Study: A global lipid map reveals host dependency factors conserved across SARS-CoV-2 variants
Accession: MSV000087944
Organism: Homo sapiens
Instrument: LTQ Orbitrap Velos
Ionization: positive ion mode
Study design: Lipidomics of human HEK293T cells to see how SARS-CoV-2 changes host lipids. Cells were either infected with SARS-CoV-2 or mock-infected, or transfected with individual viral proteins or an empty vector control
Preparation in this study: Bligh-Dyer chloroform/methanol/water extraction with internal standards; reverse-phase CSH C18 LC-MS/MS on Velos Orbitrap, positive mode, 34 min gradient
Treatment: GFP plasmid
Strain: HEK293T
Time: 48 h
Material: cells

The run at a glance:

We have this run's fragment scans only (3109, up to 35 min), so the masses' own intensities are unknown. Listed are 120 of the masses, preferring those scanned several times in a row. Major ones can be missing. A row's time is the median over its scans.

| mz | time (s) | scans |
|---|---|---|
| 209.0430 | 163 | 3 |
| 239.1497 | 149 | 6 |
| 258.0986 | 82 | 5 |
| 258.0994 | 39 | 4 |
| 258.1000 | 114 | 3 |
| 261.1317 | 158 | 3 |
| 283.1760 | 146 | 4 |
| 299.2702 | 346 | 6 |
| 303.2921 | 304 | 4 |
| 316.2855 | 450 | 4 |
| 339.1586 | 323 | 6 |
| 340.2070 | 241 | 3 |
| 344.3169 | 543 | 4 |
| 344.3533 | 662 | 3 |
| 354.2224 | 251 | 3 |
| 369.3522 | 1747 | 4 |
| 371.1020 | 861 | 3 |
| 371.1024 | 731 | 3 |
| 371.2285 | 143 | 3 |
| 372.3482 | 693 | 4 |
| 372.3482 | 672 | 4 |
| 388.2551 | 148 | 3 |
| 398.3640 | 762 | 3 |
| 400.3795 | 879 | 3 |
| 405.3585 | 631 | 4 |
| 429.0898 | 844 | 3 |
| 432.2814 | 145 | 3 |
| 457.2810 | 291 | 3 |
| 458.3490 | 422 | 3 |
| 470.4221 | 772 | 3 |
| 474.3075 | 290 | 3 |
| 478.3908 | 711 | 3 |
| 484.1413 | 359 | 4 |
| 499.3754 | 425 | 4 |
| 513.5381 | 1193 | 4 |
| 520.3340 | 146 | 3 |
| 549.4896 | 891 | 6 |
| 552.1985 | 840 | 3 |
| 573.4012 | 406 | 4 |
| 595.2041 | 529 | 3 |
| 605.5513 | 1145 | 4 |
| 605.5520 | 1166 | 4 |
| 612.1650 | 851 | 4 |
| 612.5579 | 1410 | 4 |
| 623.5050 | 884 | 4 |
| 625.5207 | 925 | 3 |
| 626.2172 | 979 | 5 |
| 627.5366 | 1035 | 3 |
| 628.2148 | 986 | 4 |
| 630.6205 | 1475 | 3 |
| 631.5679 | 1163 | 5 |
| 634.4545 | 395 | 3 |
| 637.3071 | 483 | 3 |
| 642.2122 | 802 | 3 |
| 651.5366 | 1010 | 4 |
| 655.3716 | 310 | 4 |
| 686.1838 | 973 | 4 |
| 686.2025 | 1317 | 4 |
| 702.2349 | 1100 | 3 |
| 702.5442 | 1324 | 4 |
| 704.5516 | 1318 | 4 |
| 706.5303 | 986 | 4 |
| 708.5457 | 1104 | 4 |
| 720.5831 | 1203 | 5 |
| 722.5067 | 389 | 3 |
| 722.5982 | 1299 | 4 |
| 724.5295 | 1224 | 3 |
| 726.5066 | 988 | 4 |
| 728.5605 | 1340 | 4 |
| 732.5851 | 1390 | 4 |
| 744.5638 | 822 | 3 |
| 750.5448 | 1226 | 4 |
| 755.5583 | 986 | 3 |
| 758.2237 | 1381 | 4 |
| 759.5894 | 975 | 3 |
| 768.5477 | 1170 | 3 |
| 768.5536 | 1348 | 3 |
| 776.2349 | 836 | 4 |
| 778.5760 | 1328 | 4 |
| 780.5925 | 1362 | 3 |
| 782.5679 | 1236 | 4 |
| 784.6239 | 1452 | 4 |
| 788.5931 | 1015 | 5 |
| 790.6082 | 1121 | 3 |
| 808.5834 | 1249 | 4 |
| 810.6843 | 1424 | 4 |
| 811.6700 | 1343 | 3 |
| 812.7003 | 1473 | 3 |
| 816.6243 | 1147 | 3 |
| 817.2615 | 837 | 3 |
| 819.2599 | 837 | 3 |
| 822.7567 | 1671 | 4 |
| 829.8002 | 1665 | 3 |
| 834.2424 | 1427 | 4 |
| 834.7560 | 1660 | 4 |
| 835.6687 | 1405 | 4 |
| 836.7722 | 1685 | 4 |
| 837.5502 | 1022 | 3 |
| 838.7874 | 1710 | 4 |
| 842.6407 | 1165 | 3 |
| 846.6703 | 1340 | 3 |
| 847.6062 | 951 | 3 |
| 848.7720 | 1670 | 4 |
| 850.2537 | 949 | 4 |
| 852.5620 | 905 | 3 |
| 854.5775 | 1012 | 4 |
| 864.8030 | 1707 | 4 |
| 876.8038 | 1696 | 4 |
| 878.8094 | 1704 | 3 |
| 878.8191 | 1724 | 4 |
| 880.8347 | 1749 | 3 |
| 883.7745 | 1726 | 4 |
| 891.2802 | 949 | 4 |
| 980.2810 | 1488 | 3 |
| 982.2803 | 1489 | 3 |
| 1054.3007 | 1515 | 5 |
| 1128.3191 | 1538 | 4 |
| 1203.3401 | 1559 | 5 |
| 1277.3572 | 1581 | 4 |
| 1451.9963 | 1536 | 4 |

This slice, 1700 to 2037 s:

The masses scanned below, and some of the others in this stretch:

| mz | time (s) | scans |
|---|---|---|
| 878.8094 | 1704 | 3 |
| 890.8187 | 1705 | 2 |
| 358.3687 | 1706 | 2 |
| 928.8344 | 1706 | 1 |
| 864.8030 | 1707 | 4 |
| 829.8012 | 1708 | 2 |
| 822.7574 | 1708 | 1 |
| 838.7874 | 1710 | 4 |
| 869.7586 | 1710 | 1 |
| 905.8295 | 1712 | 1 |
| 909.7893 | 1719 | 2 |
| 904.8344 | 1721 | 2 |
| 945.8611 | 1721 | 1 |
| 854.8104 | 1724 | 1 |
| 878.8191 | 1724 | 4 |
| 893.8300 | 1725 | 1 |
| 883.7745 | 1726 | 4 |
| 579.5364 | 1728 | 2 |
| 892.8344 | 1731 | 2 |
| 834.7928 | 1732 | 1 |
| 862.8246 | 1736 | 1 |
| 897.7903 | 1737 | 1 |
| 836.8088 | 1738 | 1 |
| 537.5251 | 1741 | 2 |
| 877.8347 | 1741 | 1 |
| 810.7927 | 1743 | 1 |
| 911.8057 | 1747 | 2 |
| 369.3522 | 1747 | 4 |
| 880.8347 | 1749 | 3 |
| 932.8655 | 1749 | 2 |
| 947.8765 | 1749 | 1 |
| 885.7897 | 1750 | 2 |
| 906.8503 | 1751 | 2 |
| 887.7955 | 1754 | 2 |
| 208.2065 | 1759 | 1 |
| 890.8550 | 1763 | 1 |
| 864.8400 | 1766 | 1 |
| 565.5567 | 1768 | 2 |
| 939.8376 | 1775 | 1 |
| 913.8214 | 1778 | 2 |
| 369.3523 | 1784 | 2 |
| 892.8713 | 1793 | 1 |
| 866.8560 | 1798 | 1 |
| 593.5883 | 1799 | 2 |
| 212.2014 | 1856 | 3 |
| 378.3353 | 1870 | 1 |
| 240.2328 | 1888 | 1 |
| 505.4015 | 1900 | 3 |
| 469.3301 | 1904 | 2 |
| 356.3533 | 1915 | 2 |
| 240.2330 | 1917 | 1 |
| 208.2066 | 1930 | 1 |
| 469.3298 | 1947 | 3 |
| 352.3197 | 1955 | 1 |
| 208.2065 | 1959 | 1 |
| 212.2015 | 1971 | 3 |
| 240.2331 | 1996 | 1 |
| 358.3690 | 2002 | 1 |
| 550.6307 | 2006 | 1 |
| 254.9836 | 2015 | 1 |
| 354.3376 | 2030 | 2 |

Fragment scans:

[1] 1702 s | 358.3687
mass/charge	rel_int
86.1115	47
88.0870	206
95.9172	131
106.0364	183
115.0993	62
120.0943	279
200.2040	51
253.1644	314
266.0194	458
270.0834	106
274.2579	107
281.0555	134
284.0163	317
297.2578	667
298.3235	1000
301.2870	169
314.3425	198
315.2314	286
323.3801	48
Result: Ion formula C22H48NO2+; adduct and structure open.

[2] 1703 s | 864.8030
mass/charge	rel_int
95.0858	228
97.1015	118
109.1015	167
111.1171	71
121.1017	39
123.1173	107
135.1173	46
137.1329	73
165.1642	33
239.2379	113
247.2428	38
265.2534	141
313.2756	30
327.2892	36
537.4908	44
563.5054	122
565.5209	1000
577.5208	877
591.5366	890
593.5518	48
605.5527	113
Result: Lipid: TG 51:1 (C54H102O6, [M+NH4]+). Only the total of carbons and double bonds is known.
Peak formulas, by exact mass:
  95.0858 C7H11+
  97.1015 C7H13+
  109.1015 C8H13+
  111.1171 C8H15+
  123.1173 C9H15+
  135.1173 C10H15+
  137.1329 C10H17+
  239.2379 C16H31O+
  265.2534 C18H33O+
  537.4908 C34H65O4+
  563.5054 C36H67O4+
  565.5209 C36H69O4+
  577.5208 C37H69O4+
  591.5366 C38H71O4+
  593.5518 C38H73O4+
  605.5527 C39H73O4+

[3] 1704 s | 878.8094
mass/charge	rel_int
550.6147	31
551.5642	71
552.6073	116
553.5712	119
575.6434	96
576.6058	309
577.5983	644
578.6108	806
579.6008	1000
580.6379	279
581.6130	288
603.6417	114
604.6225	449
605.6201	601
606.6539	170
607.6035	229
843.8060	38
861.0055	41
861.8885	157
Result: Best ion formula, uncertain: C55H106NO6+. What was isolated is the M+2 isotope of that ion.

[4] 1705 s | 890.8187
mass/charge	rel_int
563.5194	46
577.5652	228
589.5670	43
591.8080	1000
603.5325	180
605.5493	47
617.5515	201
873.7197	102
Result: Best ion formula, uncertain: C56H108NO6+. A better scan would help confirm this. Some main peaks are unassigned, so the spectrum may be mixed.

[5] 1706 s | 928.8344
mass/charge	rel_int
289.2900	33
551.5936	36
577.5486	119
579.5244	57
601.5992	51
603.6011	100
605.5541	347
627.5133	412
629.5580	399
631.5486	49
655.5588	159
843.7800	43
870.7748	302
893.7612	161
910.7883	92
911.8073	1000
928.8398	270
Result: Best ion formula, uncertain: C59H110NO6+.

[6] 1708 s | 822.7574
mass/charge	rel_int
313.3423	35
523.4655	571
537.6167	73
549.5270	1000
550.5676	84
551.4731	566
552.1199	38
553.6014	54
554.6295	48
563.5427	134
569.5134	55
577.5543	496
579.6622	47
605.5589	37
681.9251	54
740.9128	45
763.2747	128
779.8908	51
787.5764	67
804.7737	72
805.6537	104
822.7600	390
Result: Best ion formula, uncertain: C51H100NO6+.

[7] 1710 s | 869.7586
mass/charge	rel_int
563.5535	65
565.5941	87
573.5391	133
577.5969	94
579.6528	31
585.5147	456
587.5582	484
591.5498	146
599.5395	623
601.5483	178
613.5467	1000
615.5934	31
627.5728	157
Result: Appears at about the same time as scan 2, and the two masses fit one molecule, C54H102O6, as [M+NH4]+ there and [M+Na]+ here. Without that clue: Best ion formula, uncertain: C56H101O6+. A better scan would help confirm this.

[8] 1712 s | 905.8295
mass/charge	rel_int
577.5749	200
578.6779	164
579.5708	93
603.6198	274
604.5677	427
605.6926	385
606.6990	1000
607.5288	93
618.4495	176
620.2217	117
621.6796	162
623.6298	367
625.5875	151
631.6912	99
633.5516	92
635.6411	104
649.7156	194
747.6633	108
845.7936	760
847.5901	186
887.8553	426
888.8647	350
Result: Best ion formula, uncertain: C56H109N2O6+. This ion alone may not settle the call.

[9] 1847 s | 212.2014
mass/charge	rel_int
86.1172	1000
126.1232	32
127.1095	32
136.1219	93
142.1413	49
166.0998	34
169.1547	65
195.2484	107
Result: Best ion formula, uncertain: C13H26NO+. Some main peaks are unassigned, so the spectrum may be mixed.

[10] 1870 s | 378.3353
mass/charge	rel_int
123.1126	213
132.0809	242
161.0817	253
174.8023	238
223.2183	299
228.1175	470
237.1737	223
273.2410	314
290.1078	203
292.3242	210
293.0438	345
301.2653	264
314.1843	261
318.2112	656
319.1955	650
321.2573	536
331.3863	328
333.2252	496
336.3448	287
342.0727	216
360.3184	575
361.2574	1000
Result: Ion formula C22H45NNaO2+; adduct and structure open. This ion alone may not settle the call. Some main peaks are unassigned, so the spectrum may be mixed.

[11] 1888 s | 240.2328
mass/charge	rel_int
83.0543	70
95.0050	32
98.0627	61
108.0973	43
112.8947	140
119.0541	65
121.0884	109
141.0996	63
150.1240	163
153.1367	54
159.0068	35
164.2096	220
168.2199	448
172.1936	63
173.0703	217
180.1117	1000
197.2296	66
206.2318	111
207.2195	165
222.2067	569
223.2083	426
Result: Best ion formula, uncertain: C15H30NO+. A better scan would help confirm this. Some main peaks are unassigned, so the spectrum may be mixed.

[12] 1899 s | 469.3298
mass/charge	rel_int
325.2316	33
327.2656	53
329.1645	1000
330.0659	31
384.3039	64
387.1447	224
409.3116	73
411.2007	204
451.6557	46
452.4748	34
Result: Best ion formula, uncertain: C28H46NaO4+. A better scan would help confirm this. Some main peaks are unassigned, so the spectrum may be mixed.

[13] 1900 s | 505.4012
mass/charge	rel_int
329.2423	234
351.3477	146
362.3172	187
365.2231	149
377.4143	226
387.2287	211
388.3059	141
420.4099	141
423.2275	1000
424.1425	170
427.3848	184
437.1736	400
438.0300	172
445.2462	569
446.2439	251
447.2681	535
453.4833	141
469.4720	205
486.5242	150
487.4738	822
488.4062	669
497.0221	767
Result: Best ion formula, uncertain: C30H53N2O4+. A better scan would help confirm this. Some main peaks are unassigned, so the spectrum may be mixed.

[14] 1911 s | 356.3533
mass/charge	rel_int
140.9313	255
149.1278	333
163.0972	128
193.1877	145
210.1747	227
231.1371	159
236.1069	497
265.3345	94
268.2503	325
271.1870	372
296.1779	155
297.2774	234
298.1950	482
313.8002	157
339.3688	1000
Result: Best ion formula, uncertain: C22H46NO2+. Some main peaks are unassigned, so the spectrum may be mixed.

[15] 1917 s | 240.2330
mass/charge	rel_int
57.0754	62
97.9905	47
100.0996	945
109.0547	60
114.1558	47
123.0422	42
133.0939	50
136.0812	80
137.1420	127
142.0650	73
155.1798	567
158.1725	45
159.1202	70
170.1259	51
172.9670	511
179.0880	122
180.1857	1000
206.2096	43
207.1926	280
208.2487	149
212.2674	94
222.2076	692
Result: Best ion formula, uncertain: C15H30NO+. A better scan would help confirm this. Some main peaks are unassigned, so the spectrum may be mixed.

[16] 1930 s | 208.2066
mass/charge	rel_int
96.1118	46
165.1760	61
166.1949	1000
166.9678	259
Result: Best ion formula, uncertain: C14H26N+. Some main peaks are unassigned, so the spectrum may be mixed.

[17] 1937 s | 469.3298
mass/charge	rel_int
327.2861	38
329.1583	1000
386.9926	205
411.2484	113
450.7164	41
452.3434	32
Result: Best ion formula, uncertain: C28H46NaO4+. A better scan would help confirm this. Some main peaks are unassigned, so the spectrum may be mixed.

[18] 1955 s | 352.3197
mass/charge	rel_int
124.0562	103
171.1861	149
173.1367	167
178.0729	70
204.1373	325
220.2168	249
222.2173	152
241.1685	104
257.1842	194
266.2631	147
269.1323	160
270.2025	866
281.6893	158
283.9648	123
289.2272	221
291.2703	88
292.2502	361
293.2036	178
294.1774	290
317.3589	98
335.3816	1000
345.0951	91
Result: Best ion formula, uncertain: C20H43NNaO2+. This ion alone may not settle the call. Some main peaks are unassigned, so the spectrum may be mixed.

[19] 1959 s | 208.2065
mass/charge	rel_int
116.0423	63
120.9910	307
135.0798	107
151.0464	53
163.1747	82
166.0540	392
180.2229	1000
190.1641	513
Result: Best ion formula, uncertain: C14H26N+. Some main peaks are unassigned, so the spectrum may be mixed.

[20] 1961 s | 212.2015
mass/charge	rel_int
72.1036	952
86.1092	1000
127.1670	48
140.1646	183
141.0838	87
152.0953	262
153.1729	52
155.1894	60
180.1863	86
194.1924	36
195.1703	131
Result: Ion formula C13H26NO+; adduct and structure open. Some main peaks are unassigned, so the spectrum may be mixed.

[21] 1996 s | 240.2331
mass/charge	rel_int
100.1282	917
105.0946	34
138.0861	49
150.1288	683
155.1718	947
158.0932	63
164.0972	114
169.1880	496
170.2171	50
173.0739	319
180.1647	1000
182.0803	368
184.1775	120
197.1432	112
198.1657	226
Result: Best ion formula, uncertain: C15H30NO+. A better scan would help confirm this. Some main peaks are unassigned, so the spectrum may be mixed.

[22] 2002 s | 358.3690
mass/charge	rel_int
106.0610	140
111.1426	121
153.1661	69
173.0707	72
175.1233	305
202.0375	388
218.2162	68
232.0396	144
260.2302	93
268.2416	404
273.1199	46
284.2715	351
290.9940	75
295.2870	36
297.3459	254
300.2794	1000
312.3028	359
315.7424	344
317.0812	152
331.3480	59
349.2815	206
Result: Best ion formula, uncertain: C22H48NO2+. Some main peaks are unassigned, so the spectrum may be mixed.

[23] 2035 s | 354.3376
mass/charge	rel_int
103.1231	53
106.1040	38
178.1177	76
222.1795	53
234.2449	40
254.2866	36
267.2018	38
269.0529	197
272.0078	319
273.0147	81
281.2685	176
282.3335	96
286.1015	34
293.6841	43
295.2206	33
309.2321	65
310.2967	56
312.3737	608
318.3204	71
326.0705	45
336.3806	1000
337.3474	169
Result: Best ion formula, uncertain: C22H44NO2+. Some main peaks are unassigned, so the spectrum may be mixed.

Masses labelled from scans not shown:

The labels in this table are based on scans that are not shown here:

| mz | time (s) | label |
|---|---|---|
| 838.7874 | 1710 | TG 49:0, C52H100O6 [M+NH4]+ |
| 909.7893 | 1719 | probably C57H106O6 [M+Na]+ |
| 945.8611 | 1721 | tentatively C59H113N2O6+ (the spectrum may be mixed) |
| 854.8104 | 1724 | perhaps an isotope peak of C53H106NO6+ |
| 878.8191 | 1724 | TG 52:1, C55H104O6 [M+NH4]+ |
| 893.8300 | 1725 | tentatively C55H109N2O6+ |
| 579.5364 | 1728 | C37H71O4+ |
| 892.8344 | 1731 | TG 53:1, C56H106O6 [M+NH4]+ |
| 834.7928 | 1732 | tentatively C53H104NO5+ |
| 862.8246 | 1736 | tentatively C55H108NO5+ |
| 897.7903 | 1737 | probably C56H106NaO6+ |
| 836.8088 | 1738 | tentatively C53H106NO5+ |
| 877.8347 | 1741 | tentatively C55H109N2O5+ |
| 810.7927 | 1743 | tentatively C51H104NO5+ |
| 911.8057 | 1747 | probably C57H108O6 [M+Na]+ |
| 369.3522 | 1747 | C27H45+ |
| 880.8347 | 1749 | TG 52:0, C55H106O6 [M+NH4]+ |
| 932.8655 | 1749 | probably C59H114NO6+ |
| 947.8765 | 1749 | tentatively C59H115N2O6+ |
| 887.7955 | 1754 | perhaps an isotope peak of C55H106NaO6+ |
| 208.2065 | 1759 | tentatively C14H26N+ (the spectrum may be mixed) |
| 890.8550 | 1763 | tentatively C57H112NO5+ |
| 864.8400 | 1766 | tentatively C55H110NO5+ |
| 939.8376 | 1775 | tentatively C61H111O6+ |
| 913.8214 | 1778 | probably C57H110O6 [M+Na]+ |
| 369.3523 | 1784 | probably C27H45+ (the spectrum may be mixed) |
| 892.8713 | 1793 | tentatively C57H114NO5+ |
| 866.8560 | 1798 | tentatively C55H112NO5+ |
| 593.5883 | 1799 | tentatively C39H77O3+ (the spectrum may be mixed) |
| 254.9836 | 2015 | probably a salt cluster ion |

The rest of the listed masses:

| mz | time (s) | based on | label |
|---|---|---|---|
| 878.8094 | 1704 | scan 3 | perhaps an isotope peak of C55H106NO6+ |
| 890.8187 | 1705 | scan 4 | tentatively C56H108NO6+ (the spectrum may be mixed) |
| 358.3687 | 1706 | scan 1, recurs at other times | probably C22H48NO2+ (perhaps background, or a peak's tail) |
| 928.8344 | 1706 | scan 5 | tentatively C59H110NO6+ |
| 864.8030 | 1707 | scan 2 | TG 51:1, C54H102O6 [M+NH4]+ |
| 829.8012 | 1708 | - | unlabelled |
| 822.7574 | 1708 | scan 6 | tentatively C51H100NO6+ |
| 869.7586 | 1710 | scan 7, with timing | tentatively C56H101O6+, though it may just be [M+Na]+ of the molecule that gives 864.8030 (TG 51:1) |
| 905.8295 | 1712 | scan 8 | tentatively C56H109N2O6+ |
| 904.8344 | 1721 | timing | probably [M+NH4]+ of the molecule that gives 909.7893 (C57H106O6) |
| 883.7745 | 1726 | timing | probably [M+Na]+ of the molecule that gives 878.8191 (TG 52:1) |
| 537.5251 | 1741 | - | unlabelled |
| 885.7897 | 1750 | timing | probably [M+Na]+ of the molecule that gives 880.8347 (TG 52:0) |
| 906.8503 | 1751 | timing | probably [M+NH4]+ of the molecule that gives 911.8057 (C57H108O6) |
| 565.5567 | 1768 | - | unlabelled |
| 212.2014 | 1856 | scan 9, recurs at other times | tentatively C13H26NO+ (the spectrum may be mixed) (perhaps background, or a peak's tail) |
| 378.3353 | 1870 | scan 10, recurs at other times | probably C22H45NNaO2+ (the spectrum may be mixed) (perhaps background, or a peak's tail) |
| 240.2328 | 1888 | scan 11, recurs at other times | tentatively C15H30NO+ (the spectrum may be mixed) (perhaps background, or a peak's tail) |
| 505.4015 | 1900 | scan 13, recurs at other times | tentatively C30H53N2O4+ (the spectrum may be mixed) (perhaps background, or a peak's tail) |
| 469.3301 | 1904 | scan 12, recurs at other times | tentatively C28H46NaO4+ (the spectrum may be mixed) (perhaps background, or a peak's tail) |
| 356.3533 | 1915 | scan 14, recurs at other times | tentatively C22H46NO2+ (the spectrum may be mixed) (perhaps background, or a peak's tail) |
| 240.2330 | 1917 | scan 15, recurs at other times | tentatively C15H30NO+ (the spectrum may be mixed) (perhaps background, or a peak's tail) |
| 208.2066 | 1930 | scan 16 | tentatively C14H26N+ (the spectrum may be mixed) |
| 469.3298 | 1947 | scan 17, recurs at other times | tentatively C28H46NaO4+ (the spectrum may be mixed) (perhaps background, or a peak's tail) |
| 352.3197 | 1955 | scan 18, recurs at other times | tentatively C20H43NNaO2+ (the spectrum may be mixed) (perhaps background, or a peak's tail) |
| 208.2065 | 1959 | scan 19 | tentatively C14H26N+ (the spectrum may be mixed) |
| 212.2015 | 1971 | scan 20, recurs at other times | probably C13H26NO+ (the spectrum may be mixed) (perhaps background, or a peak's tail) |
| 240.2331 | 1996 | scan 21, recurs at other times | tentatively C15H30NO+ (the spectrum may be mixed) (perhaps background, or a peak's tail) |
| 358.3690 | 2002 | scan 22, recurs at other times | tentatively C22H48NO2+ (the spectrum may be mixed) (perhaps background, or a peak's tail) |
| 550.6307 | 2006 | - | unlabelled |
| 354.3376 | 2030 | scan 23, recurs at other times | tentatively C22H44NO2+ (the spectrum may be mixed) (perhaps background, or a peak's tail) |

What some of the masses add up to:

- At 1719 s, 2 masses probably come from one molecule, C57H106O6: 909.7893 [M+Na]+ and 904.8344 [M+NH4]+.
- At 1724 s, 2 masses probably come from one molecule, TG 52:1 (C55H104O6): 878.8191 [M+NH4]+ and 883.7745 [M+Na]+.
- At 1747 s, 2 masses probably come from one molecule, C57H108O6: 911.8057 [M+Na]+ and 906.8503 [M+NH4]+.
- At 1749 s, 2 masses probably come from one molecule, TG 52:0 (C55H106O6): 880.8347 [M+NH4]+ and 885.7897 [M+Na]+.